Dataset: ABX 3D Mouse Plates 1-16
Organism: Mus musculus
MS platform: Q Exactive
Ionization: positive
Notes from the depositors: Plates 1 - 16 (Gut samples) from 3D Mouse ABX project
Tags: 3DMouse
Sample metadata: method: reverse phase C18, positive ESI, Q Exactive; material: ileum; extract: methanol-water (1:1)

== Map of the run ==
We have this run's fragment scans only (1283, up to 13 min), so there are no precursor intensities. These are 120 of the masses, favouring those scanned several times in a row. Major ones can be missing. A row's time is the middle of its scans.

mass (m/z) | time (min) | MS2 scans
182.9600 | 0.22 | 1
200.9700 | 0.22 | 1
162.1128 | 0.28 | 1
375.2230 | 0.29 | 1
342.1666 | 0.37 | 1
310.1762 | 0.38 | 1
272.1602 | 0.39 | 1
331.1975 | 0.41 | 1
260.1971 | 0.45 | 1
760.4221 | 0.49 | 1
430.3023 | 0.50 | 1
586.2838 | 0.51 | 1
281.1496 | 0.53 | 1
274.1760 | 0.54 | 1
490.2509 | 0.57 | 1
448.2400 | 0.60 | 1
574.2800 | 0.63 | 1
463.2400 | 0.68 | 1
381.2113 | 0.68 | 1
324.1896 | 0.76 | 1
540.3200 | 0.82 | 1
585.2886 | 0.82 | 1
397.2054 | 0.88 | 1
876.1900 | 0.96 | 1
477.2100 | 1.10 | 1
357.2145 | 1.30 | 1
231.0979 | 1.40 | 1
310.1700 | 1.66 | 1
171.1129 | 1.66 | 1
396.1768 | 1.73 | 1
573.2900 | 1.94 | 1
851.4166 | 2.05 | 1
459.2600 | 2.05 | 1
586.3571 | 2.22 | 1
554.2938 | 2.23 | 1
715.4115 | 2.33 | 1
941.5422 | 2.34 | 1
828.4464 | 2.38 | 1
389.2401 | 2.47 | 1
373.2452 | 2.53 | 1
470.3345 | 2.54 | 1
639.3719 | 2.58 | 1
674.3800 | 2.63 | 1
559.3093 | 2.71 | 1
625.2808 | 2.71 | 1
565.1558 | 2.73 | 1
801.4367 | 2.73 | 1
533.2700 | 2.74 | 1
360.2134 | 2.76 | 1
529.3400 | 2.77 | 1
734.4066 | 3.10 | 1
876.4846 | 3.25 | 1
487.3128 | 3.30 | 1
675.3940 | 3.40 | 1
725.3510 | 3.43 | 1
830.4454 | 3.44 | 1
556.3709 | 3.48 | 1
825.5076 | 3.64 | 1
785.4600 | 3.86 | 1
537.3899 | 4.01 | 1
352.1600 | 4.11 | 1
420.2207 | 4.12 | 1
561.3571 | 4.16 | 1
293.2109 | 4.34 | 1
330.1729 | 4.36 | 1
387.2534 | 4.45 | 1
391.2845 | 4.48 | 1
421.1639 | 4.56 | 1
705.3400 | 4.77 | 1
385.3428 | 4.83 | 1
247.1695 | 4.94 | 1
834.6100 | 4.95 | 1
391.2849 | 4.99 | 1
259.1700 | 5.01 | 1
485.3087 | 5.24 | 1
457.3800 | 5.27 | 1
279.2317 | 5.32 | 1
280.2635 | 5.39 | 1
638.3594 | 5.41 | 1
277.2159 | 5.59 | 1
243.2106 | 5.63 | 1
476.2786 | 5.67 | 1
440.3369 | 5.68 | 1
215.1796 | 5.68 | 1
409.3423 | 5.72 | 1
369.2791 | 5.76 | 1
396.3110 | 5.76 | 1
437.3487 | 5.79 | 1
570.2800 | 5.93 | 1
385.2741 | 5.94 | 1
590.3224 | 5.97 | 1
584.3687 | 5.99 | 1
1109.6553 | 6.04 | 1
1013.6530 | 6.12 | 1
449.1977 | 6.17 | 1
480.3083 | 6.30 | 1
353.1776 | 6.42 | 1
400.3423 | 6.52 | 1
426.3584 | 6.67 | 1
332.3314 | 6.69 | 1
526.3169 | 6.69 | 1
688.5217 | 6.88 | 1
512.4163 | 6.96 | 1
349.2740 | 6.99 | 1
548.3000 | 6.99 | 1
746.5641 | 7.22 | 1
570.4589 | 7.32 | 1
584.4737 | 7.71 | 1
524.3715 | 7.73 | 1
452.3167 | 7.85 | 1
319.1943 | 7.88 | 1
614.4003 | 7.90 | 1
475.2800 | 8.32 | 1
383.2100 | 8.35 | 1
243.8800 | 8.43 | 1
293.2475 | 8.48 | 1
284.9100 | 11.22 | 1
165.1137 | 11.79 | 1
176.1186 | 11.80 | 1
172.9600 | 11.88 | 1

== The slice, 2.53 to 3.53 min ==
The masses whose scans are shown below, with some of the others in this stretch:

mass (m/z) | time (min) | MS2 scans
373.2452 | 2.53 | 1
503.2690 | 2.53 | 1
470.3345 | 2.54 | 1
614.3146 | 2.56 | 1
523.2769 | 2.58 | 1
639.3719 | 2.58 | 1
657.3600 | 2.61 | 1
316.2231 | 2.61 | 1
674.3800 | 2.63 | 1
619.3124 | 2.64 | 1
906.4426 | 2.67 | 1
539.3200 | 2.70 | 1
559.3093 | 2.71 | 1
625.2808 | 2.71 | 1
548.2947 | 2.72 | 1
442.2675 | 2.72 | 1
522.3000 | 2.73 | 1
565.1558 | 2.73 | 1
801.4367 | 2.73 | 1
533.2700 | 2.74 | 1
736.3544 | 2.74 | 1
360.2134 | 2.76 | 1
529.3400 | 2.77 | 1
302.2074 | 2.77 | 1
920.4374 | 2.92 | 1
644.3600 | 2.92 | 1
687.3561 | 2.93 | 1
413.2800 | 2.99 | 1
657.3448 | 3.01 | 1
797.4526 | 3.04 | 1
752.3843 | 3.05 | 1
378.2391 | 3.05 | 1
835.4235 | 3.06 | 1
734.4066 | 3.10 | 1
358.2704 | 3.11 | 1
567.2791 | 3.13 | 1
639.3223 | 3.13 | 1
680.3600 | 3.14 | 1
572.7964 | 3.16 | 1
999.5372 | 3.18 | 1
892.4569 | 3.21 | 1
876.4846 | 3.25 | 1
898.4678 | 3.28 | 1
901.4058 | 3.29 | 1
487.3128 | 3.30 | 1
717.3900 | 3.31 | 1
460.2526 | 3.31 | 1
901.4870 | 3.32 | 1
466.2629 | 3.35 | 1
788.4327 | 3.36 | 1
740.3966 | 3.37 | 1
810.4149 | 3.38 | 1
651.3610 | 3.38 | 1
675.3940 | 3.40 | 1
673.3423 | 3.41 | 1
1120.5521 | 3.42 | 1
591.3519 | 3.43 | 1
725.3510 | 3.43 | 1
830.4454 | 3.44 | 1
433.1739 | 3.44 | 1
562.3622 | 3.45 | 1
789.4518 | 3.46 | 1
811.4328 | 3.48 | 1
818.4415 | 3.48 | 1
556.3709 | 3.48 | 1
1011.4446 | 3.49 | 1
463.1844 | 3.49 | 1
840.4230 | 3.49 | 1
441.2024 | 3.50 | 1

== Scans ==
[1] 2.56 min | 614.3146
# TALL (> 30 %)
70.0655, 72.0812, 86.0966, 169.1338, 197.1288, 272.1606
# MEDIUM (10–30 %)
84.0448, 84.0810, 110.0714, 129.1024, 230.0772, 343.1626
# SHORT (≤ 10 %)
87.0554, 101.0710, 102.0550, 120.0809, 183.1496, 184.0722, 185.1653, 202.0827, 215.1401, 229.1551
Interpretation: Likely formula C26H43N7O10 ([M+H]+, ion C26H44N7O10+).
Peak formulas, by exact mass:
- 343.1626 C14H23N4O6+
- 272.1606 C12H22N3O4+
- 230.0772 C8H12N3O5+
- 229.1551 C11H21N2O3+
- 215.1401 C10H19N2O3+
- 202.0827 C7H12N3O4+
- 197.1288 C10H17N2O2+
- 185.1653 C10H21N2O+
- 183.1496 C10H19N2O+
- 169.1338 C9H17N2O+
- 120.0809 C8H10N+
- 110.0714 C5H8N3+
- 102.0550 C4H8NO2+
- 101.0710 C4H9N2O+
- 87.0554 C3H7N2O+
- 86.0966 C5H12N+
- 84.0810 C5H10N+
- 84.0448 C4H6NO+
- 72.0812 C4H10N+
- 70.0655 C4H8N+

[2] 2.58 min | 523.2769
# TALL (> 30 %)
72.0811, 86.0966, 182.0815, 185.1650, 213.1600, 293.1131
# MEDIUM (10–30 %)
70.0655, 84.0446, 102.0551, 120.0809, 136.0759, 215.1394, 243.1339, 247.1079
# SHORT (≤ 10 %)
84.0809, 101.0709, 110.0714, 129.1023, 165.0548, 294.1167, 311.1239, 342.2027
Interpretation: Likely formula C25H38N4O8 ([M+H]+, ion C25H39N4O8+).
Peak formulas, by exact mass:
- 342.2027 C16H28N3O5+
- 311.1239 C14H19N2O6+
- 293.1131 C14H17N2O5+
- 247.1079 C13H15N2O3+
- 243.1339 C11H19N2O4+
- 215.1394 C10H19N2O3+
- 213.1600 C11H21N2O2+
- 185.1650 C10H21N2O+
- 182.0815 C9H12NO3+
- 165.0548 C9H9O3+
- 136.0759 C8H10NO+
- 120.0809 C8H10N+
- 110.0714 C5H8N3+
- 102.0551 C4H8NO2+
- 86.0966 C5H12N+
- 84.0809 C5H10N+
- 84.0446 C4H6NO+
- 72.0811 C4H10N+
- 70.0655 C4H8N+
Possible structures for C25H38N4O8 [M+H]+ (probability):
- CC(C)CC(NC(=O)C(N)C(C)C)C(=O)NC(CCC(=O)O)C(=O)NC(Cc1ccc(O)cc1)C(=O)O (in silico), p=0.15
- other, p=0.85

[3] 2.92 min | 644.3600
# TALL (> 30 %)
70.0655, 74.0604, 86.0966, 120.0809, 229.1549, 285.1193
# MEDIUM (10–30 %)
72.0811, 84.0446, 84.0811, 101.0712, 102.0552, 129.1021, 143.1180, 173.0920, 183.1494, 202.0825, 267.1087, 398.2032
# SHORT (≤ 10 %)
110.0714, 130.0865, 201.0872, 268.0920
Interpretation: Likely formula C28H49N7O10 ([M+H]+, ion C28H50N7O10+).
Peak formulas, by exact mass:
- 229.1549 C11H21N2O3+
- 202.0825 C7H12N3O4+
- 201.0872 C8H13N2O4+
- 183.1494 C10H19N2O+
- 173.0920 C7H13N2O3+
- 143.1180 C7H15N2O+
- 130.0865 C6H12NO2+
- 120.0809 C8H10N+
- 110.0714 C5H8N3+
- 102.0552 C4H8NO2+
- 101.0712 C4H9N2O+
- 86.0966 C5H12N+
- 84.0811 C5H10N+
- 84.0446 C4H6NO+
- 74.0604 C3H8NO+
- 72.0811 C4H10N+
- 70.0655 C4H8N+

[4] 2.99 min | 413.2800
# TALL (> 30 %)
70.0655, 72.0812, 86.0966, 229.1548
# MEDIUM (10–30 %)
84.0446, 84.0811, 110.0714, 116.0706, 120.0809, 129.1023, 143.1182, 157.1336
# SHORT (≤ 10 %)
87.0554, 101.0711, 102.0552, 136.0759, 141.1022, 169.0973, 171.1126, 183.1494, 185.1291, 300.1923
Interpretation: Candidate ion formulas, none certain: C25H37N2O3+, score 0.76. Top candidate: [M+H]+ of C25H36N2O3. If C25H37N2O3+: assigned product ions: 229.1548 C11H21N2O3+, 185.1291 C9H17N2O2+, 183.1494 C10H19N2O+, 171.1126 C8H15N2O2+, 169.0973 C8H13N2O2+, 157.1336 C8H17N2O+, 143.1182 C7H15N2O+, 141.1022 C7H13N2O+, 136.0759 C8H10NO+, 120.0809 C8H10N+, 116.0706 C5H10NO2+, 102.0552 C4H8NO2+, 101.0711 C4H9N2O+, 87.0554 C3H7N2O+, 86.0966 C5H12N+, 84.0811 C5H10N+, 84.0446 C4H6NO+, 72.0812 C4H10N+, 70.0655 C4H8N+. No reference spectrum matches.

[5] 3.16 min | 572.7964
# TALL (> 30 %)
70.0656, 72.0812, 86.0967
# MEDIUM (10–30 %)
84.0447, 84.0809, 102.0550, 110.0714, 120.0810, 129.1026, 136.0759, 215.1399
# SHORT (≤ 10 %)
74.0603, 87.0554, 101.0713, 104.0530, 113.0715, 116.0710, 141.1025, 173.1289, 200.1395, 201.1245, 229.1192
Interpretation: Small ions: 173.1289 C8H17N2O2+, 141.1025 C7H13N2O+, 136.0759 C8H10NO+, 120.0810 C8H10N+, 116.0710 C5H10NO2+, 113.0715 C5H9N2O+, 110.0714 C5H8N3+, 102.0550 C4H8NO2+, 101.0713 C4H9N2O+, 87.0554 C3H7N2O+, 86.0967 C5H12N+, 84.0809 C5H10N+, 84.0447 C4H6NO+, 74.0603 C3H8NO+, 72.0812 C4H10N+, 70.0656 C4H8N+. Commonly read as 136.0759 (tyrosine immonium), 120.0810 (phenylalanine immonium), 110.0714 (histidine immonium), though other structures fit. Formula: undetermined. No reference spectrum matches.

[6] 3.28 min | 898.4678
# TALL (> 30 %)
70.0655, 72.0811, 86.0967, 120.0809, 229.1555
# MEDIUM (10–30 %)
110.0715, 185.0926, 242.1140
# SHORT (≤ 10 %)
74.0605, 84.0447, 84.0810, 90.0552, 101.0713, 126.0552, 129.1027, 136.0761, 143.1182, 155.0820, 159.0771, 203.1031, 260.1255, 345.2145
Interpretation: Small ions: 155.0820 C7H11N2O2+, 143.1182 C7H15N2O+, 120.0809 C8H10N+, 110.0715 C5H8N3+, 86.0967 C5H12N+, 84.0810 C5H10N+, 84.0447 C4H6NO+, 74.0605 C3H8NO+, 72.0811 C4H10N+, 70.0655 C4H8N+. Commonly read as 120.0809 (phenylalanine immonium), 110.0715 (histidine immonium), 86.0967 (leucine or isoleucine immonium), though other structures fit. Formula: undetermined. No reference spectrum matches.

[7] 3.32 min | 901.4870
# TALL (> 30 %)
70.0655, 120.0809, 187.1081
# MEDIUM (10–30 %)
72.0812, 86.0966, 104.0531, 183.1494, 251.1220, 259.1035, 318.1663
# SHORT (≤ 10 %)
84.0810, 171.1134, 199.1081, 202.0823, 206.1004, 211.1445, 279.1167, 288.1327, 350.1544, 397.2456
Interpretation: Small ions: 171.1134 C8H15N2O2+, 120.0809 C8H10N+, 86.0966 C5H12N+, 72.0812 C4H10N+, 70.0655 C4H8N+. Commonly read as 120.0809 (phenylalanine immonium), 86.0966 (leucine or isoleucine immonium), 70.0655 (proline immonium), though other structures fit. Formula: undetermined. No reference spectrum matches.

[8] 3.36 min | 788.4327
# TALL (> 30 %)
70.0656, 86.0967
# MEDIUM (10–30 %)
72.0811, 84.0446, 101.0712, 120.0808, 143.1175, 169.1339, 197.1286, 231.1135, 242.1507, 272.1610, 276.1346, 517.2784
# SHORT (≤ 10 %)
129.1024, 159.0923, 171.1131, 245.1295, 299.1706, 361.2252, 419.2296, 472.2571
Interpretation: Likely formula C37H57N9O10 ([M+H]+, ion C37H58N9O10+).
Peak formulas, by exact mass:
- 276.1346 C14H18N3O3+
- 245.1295 C14H17N2O2+
- 242.1507 C11H20N3O3+
- 231.1135 C13H15N2O2+
- 197.1286 C10H17N2O2+
- 171.1131 C8H15N2O2+
- 169.1339 C9H17N2O+
- 159.0923 C10H11N2+
- 143.1175 C7H15N2O+
- 120.0808 C8H10N+
- 101.0712 C4H9N2O+
- 86.0967 C5H12N+
- 84.0446 C4H6NO+
- 72.0811 C4H10N+
- 70.0656 C4H8N+

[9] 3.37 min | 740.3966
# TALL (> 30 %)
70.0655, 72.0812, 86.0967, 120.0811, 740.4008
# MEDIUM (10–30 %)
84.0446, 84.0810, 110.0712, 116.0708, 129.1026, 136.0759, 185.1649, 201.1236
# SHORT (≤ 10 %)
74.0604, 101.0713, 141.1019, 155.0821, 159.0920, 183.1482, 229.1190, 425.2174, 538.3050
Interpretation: Ion formula probably C35H55N7NaO9+. Another ion of the same compound would help confirm this.
Peak formulas, by exact mass:
- 740.4008 C35H55N7NaO9+ precursor
- 201.1236 C9H17N2O3+
- 185.1649 C10H21N2O+
- 159.0920 C10H11N2+
- 155.0821 C7H11N2O2+
- 141.1019 C7H13N2O+
- 136.0759 C8H10NO+
- 120.0811 C8H10N+
- 116.0708 C5H10NO2+
- 110.0712 C5H8N3+
- 101.0713 C4H9N2O+
- 86.0967 C5H12N+
- 84.0810 C5H10N+
- 84.0446 C4H6NO+
- 74.0604 C3H8NO+
- 72.0812 C4H10N+
- 70.0655 C4H8N+

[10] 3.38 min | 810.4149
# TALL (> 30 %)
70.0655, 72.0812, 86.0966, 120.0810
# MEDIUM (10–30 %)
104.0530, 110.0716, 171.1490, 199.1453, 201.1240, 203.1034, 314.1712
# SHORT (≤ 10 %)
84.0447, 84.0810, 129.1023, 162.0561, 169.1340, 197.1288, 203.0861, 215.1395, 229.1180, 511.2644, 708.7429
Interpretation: Comes out with scan 8, and together they fit one molecule, C37H57N9O10, as [M+H]+ there and [M+Na]+ here. That would make the ion C37H57N9NaO10+.
Peak formulas, by exact mass:
- 215.1395 C10H19N2O3+
- 201.1240 C9H17N2O3+
- 197.1288 C10H17N2O2+
- 171.1490 C9H19N2O+
- 169.1340 C9H17N2O+
- 162.0561 C9H8NO2+
- 120.0810 C8H10N+
- 110.0716 C5H8N3+
- 86.0966 C5H12N+
- 84.0810 C5H10N+
- 84.0447 C4H6NO+
- 72.0812 C4H10N+
- 70.0655 C4H8N+

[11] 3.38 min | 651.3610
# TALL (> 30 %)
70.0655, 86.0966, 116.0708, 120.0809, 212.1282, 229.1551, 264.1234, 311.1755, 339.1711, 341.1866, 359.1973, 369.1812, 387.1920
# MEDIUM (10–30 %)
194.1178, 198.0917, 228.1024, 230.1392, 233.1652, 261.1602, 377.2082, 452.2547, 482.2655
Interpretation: Ion formula probably C32H51N4O10+.
Peak formulas, by exact mass:
- 482.2655 C29H38O6+•
- 387.1920 C21H27N2O5+
- 377.2082 C20H29N2O5+
- 369.1812 C21H25N2O4+
- 359.1973 C20H27N2O4+
- 341.1866 C20H25N2O3+
- 339.1711 C20H23N2O3+
- 311.1755 C19H23N2O2+
- 264.1234 C14H18NO4+
- 261.1602 C15H21N2O2+
- 233.1652 C14H21N2O+
- 230.1392 C11H20NO4+
- 229.1551 C11H21N2O3+
- 228.1024 C14H14NO2+
- 212.1282 C11H18NO3+
- 198.0917 C13H12NO+
- 194.1178 C11H16NO2+
- 120.0809 C8H10N+
- 116.0708 C5H10NO2+
- 86.0966 C5H12N+
- 70.0655 C4H8N+

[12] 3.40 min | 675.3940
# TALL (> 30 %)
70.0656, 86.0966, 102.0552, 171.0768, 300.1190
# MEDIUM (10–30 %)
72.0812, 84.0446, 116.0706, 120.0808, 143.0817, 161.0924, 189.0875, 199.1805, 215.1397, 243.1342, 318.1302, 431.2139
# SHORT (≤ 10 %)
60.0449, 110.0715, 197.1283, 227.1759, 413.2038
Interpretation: Likely formula C30H54N6O11 ([M+H]+, ion C30H55N6O11+). This scan alone may not settle the call.
Peak formulas, by exact mass:
- 431.2139 C18H31N4O8+
- 318.1302 C12H20N3O7+
- 300.1190 C12H18N3O6+
- 243.1342 C11H19N2O4+
- 227.1759 C12H23N2O2+
- 215.1397 C10H19N2O3+
- 199.1805 C11H23N2O+
- 197.1283 C10H17N2O2+
- 189.0875 C7H13N2O4+
- 171.0768 C7H11N2O3+
- 161.0924 C6H13N2O3+
- 143.0817 C6H11N2O2+
- 120.0808 C8H10N+
- 116.0706 C5H10NO2+
- 110.0715 C5H8N3+
- 102.0552 C4H8NO2+
- 86.0966 C5H12N+
- 84.0446 C4H6NO+
- 72.0812 C4H10N+
- 70.0656 C4H8N+
- 60.0449 C2H6NO+

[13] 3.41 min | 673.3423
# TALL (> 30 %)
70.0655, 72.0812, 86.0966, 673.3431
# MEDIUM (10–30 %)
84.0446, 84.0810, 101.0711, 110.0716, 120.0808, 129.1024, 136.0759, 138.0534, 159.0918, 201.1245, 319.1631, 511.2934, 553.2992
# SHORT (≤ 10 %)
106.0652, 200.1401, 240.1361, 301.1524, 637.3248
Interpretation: Ion formula probably C32H50N4NaO10+.
Peak formulas, by exact mass:
- 673.3431 C32H50N4NaO10+ precursor
- 240.1361 C14H19NNaO+
- 200.1401 C9H18N3O2+
- 159.0918 C10H11N2+
- 138.0534 C5H9NNaO2+
- 136.0759 C8H10NO+
- 120.0808 C8H10N+
- 110.0716 C5H8N3+
- 106.0652 C7H8N+
- 101.0711 C4H9N2O+
- 86.0966 C5H12N+
- 84.0810 C5H10N+
- 84.0446 C4H6NO+
- 72.0812 C4H10N+
- 70.0655 C4H8N+

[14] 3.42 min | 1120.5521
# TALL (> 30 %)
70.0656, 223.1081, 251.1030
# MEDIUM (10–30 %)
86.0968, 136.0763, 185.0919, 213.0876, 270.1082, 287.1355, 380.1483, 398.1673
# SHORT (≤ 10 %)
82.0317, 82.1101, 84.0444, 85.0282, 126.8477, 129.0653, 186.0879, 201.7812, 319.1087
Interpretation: Small ions: 136.0763 C8H10NO+, 86.0968 C5H12N+, 84.0444 C4H6NO+, 70.0656 C4H8N+. Commonly read as 136.0763 (tyrosine immonium), 70.0656 (proline immonium), though other structures fit. Formula: undetermined. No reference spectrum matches.

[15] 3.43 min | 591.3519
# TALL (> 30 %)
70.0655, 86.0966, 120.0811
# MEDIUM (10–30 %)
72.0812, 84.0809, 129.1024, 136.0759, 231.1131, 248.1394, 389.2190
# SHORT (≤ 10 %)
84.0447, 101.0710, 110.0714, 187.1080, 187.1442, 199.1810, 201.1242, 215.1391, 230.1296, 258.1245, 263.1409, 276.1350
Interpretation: Small ions: 136.0759 C8H10NO+, 120.0811 C8H10N+, 110.0714 C5H8N3+, 86.0966 C5H12N+, 84.0809 C5H10N+, 84.0447 C4H6NO+, 72.0812 C4H10N+, 70.0655 C4H8N+. Commonly read as 120.0811 (phenylalanine immonium), 86.0966 (leucine or isoleucine immonium), 70.0655 (proline immonium), though other structures fit. Formula: undetermined. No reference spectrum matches.

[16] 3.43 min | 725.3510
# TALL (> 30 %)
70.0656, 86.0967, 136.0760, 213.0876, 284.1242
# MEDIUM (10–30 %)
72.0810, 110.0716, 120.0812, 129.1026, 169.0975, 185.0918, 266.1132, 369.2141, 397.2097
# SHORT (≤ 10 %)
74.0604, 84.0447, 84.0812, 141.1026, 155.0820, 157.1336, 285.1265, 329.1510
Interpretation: Likely formula C36H48N6O10 ([M+H]+, ion C36H49N6O10+).
Peak formulas, by exact mass:
- 397.2097 C18H29N4O6+
- 284.1242 C12H18N3O5+
- 266.1132 C12H16N3O4+
- 213.0876 C9H13N2O4+
- 185.0918 C8H13N2O3+
- 169.0975 C8H13N2O2+
- 155.0820 C7H11N2O2+
- 141.1026 C7H13N2O+
- 136.0760 C8H10NO+
- 120.0812 C8H10N+
- 110.0716 C5H8N3+
- 86.0967 C5H12N+
- 84.0812 C5H10N+
- 84.0447 C4H6NO+
- 72.0810 C4H10N+
- 70.0656 C4H8N+
Possible structures for C36H48N6O10 [M+H]+ (probability):
- CCC(C)C(NC(=O)C(C)NC(=O)C1CCCN1C(=O)C(N)CC(=O)O)C(=O)NC(Cc1ccc(O)cc1)C(=O)NC(Cc1ccccc1)C(=O)O (in silico), p=0.13
- other, p=0.87

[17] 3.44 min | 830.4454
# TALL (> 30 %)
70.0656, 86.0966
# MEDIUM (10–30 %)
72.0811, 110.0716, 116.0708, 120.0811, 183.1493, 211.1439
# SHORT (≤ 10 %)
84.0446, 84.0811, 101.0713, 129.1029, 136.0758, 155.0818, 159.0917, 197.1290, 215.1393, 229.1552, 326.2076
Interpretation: Ion formula probably C39H60N9O11+. This scan alone may not settle the call.
Peak formulas, by exact mass:
- 326.2076 C16H28N3O4+
- 229.1552 C11H21N2O3+
- 215.1393 C10H19N2O3+
- 211.1439 C11H19N2O2+
- 197.1290 C10H17N2O2+
- 183.1493 C10H19N2O+
- 155.0818 C7H11N2O2+
- 136.0758 C8H10NO+
- 120.0811 C8H10N+
- 116.0708 C5H10NO2+
- 110.0716 C5H8N3+
- 86.0966 C5H12N+
- 84.0811 C5H10N+
- 84.0446 C4H6NO+
- 72.0811 C4H10N+
- 70.0656 C4H8N+

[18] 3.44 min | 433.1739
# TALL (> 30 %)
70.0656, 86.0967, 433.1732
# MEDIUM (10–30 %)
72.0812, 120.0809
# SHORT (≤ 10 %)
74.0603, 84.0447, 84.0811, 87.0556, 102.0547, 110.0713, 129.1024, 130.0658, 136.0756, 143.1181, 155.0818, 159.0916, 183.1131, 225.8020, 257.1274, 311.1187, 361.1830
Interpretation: Ion formula probably C23H26N2NaO5+.
Peak formulas, by exact mass:
- 433.1732 C23H26N2NaO5+ precursor
- 183.1131 C9H15N2O2+
- 159.0916 C10H11N2+
- 143.1181 C7H15N2O+
- 136.0756 C8H10NO+
- 120.0809 C8H10N+
- 102.0547 C4H8NO2+
- 86.0967 C5H12N+
- 84.0811 C5H10N+
- 84.0447 C4H6NO+
- 72.0812 C4H10N+
- 70.0656 C4H8N+

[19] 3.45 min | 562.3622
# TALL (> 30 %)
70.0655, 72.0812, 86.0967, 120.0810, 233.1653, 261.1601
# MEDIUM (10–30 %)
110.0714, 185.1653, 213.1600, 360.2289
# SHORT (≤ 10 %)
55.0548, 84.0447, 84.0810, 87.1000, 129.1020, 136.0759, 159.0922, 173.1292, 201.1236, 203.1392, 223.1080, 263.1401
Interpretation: Likely formula C29H47N5O6 ([M+H]+, ion C29H48N5O6+).
Peak formulas, by exact mass:
- 360.2289 C20H30N3O3+
- 263.1401 C14H19N2O3+
- 261.1601 C15H21N2O2+
- 233.1653 C14H21N2O+
- 223.1080 C11H15N2O3+
- 213.1600 C11H21N2O2+
- 203.1392 C9H19N2O3+
- 201.1236 C9H17N2O3+
- 185.1653 C10H21N2O+
- 159.0922 C10H11N2+
- 136.0759 C8H10NO+
- 120.0810 C8H10N+
- 110.0714 C5H8N3+
- 86.0967 C5H12N+
- 84.0810 C5H10N+
- 84.0447 C4H6NO+
- 72.0812 C4H10N+
- 70.0655 C4H8N+

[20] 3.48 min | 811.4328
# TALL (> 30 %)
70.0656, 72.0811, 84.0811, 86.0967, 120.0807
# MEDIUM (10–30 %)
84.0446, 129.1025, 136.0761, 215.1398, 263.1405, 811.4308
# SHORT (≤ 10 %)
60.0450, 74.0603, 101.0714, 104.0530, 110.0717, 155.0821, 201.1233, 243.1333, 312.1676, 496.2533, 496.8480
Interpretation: Likely formula C38H60N8O10 ([M+Na]+, ion C38H60N8NaO10+). Another ion of the same compound would help confirm this.
Peak formulas, by exact mass:
- 811.4308 C38H60N8NaO10+ precursor
- 215.1398 C10H19N2O3+
- 201.1233 C9H17N2O3+
- 155.0821 C7H11N2O2+
- 136.0761 C8H10NO+
- 120.0807 C8H10N+
- 110.0717 C5H8N3+
- 101.0714 C4H9N2O+
- 86.0967 C5H12N+
- 84.0811 C5H10N+
- 84.0446 C4H6NO+
- 74.0603 C3H8NO+
- 72.0811 C4H10N+
- 70.0656 C4H8N+
- 60.0450 C2H6NO+

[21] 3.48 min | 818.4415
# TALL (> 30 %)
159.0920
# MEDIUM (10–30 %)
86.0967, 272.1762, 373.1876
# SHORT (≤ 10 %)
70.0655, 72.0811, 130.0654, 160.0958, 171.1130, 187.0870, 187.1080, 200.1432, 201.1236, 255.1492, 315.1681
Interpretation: Ion formula probably C38H60N9O11+.
Peak formulas, by exact mass:
- 272.1762 C16H22N3O+
- 255.1492 C16H19N2O+
- 201.1236 C9H17N2O3+
- 187.1080 C8H15N2O3+
- 187.0870 C11H11N2O+
- 159.0920 C10H11N2+
- 86.0967 C5H12N+
- 72.0811 C4H10N+
- 70.0655 C4H8N+

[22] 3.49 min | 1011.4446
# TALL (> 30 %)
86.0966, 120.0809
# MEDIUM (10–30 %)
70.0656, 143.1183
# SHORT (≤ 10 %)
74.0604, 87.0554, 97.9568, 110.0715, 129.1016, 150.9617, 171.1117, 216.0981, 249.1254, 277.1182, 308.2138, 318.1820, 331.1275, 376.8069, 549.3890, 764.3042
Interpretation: Small ions: 143.1183 C7H15N2O+, 120.0809 C8H10N+, 87.0554 C3H7N2O+, 86.0966 C5H12N+, 70.0656 C4H8N+. Commonly read as 120.0809 (phenylalanine immonium), 86.0966 (leucine or isoleucine immonium), 70.0656 (proline immonium), though other structures fit. Formula: undetermined. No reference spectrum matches.

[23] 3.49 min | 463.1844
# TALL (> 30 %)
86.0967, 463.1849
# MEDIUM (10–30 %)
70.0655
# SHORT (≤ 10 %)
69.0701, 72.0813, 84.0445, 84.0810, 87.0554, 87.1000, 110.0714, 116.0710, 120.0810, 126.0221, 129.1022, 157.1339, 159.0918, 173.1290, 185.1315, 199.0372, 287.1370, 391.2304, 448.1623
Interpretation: [M+Na]+ of C24H28N2O6; best candidate, uncertain: Diferuloyl putrescine, COc1cc(C=CC(=O)NCCCCNC(=O)C=Cc2ccc(O)c(OC)c2)ccc1O. Likely class: Cinnamic acids and derivatives.
Peak formulas, by exact mass:
- 463.1849 C24H28N2NaO6+ precursor
- 287.1370 C14H20N2NaO3+
- 199.0372 C10H8NaO3+
- 173.1290 C8H17N2O2+
- 159.0918 C10H11N2+
- 157.1339 C8H17N2O+
- 120.0810 C8H10N+
- 86.0967 C5H12N+
- 84.0810 C5H10N+
- 84.0445 C4H6NO+
- 72.0813 C4H10N+
- 70.0655 C4H8N+
- 69.0701 C5H9+
Possible structures for C24H28N2O6 [M+Na]+ (probability):
- Diferuloyl putrescine, COc1cc(C=CC(=O)NCCCCNC(=O)C=Cc2ccc(O)c(OC)c2)ccc1O, p=0.65
- COc1ccc(C=CC(=O)NCCCCNC(=O)C=Cc2ccc(OC)c(O)c2)cc1O, p=0.05
- other, p=0.30

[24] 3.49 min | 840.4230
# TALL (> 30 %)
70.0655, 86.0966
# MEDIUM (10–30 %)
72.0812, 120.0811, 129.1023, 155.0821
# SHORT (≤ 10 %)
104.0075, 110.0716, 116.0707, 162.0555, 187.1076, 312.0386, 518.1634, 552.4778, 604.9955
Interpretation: Ion formula probably C38H59N9NaO11+. Another ion of the same compound would help confirm this.
Peak formulas, by exact mass:
- 187.1076 C8H15N2O3+
- 162.0555 C9H8NO2+
- 155.0821 C7H11N2O2+
- 120.0811 C8H10N+
- 116.0707 C5H10NO2+
- 110.0716 C5H8N3+
- 86.0966 C5H12N+
- 72.0812 C4H10N+
- 70.0655 C4H8N+

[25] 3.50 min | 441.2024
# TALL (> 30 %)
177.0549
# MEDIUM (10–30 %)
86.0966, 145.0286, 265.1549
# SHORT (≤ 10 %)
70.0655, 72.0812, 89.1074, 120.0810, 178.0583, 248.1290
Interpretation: Elutes with scan 23, and the two masses fit one molecule, C24H28N2O6, as [M+Na]+ there and [M+H]+ here. Tentative: Diferuloyl putrescine (C24H28N2O6, [M+H]+), c1(C=CC(=O)NCCCCNC(=O)C=Cc2ccc(O)c(OC)c2)ccc(O)c(OC)c1, or a close isomer.
Peak formulas, by exact mass:
- 265.1549 C14H21N2O3+
- 248.1290 C14H18NO3+
- 177.0549 C10H9O3+
- 145.0286 C9H5O2+

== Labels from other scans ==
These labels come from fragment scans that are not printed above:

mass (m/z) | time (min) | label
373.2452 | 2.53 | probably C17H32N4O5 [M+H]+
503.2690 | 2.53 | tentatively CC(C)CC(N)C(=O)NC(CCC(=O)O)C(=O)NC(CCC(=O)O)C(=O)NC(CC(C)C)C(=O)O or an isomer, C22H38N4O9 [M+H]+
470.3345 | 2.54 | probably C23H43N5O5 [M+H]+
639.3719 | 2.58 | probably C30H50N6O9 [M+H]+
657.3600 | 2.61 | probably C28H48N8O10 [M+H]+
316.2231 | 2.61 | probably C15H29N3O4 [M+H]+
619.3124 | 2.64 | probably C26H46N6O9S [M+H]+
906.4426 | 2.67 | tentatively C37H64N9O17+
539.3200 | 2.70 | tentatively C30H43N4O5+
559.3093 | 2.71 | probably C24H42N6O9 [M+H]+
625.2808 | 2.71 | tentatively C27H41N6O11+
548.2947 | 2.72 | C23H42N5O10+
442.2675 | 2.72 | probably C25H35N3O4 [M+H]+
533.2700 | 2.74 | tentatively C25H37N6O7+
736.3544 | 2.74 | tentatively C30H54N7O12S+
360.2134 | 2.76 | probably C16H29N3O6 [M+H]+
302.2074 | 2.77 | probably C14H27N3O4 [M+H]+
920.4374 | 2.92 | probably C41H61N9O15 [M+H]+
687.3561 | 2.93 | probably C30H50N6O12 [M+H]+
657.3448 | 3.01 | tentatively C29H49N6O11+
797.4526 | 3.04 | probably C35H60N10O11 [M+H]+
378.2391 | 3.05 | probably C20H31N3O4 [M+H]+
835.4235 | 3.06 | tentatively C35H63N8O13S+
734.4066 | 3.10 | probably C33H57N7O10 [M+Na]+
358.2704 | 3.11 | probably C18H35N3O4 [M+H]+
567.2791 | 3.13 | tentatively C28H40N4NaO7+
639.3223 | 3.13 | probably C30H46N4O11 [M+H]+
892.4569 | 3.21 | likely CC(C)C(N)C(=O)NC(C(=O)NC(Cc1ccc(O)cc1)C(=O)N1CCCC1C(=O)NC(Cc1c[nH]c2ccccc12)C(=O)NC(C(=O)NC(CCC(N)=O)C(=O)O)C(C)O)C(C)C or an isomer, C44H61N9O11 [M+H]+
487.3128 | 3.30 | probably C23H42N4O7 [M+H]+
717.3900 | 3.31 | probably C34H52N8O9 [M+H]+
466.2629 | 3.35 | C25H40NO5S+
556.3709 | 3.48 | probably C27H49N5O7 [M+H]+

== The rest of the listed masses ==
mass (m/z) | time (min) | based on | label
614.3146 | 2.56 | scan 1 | probably C26H43N7O10 [M+H]+
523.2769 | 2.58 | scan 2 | probably C25H38N4O8 [M+H]+
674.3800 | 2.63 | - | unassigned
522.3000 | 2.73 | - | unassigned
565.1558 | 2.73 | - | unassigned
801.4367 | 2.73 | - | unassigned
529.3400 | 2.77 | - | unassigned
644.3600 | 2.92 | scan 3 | probably C28H49N7O10 [M+H]+
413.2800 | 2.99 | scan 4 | unassigned
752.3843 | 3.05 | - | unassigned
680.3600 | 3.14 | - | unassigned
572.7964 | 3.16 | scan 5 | unassigned
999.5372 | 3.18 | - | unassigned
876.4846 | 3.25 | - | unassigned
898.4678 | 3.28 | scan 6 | unassigned
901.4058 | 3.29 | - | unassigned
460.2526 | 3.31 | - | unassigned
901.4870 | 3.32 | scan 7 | unassigned
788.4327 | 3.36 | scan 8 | probably C37H57N9O10 [M+H]+
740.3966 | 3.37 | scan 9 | tentatively C35H55N7NaO9+
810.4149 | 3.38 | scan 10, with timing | probably [M+Na]+ of the molecule that gives 788.4327 (C37H57N9O10)
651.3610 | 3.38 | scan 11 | tentatively C32H51N4O10+
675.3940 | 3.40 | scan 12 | probably C30H54N6O11 [M+H]+
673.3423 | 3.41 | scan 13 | tentatively C32H50N4NaO10+
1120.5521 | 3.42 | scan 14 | unassigned
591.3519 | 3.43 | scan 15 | unassigned
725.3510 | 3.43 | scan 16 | probably C36H48N6O10 [M+H]+
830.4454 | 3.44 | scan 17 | tentatively C39H60N9O11+
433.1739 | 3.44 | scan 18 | tentatively C23H26N2NaO5+
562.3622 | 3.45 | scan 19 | probably C29H47N5O6 [M+H]+
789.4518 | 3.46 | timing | probably [M+H]+ of the molecule that gives 811.4328 (C38H60N8O10)
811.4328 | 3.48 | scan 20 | probably C38H60N8O10 [M+Na]+
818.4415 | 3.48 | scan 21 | tentatively C38H60N9O11+
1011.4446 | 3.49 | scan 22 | unassigned
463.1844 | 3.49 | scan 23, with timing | probably [M+Na]+ of the molecule that gives 441.2024 (tentatively Diferuloyl putrescine or an isomer)
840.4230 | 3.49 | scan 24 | tentatively C38H59N9NaO11+
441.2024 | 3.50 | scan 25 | tentatively Diferuloyl putrescine or an isomer, C24H28N2O6 [M+H]+

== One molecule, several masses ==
- At 3.36 min, 2 masses probably come from one molecule, C37H57N9O10: 788.4327 [M+H]+ and 810.4149 [M+Na]+.
- At 3.48 min, 2 masses probably come from one molecule, C38H60N8O10: 811.4328 [M+Na]+ and 789.4518 [M+H]+.
- At 3.50 min, 2 masses probably come from one molecule, tentatively Diferuloyl putrescine or an isomer (C24H28N2O6): 441.2024 [M+H]+ and 463.1844 [M+Na]+.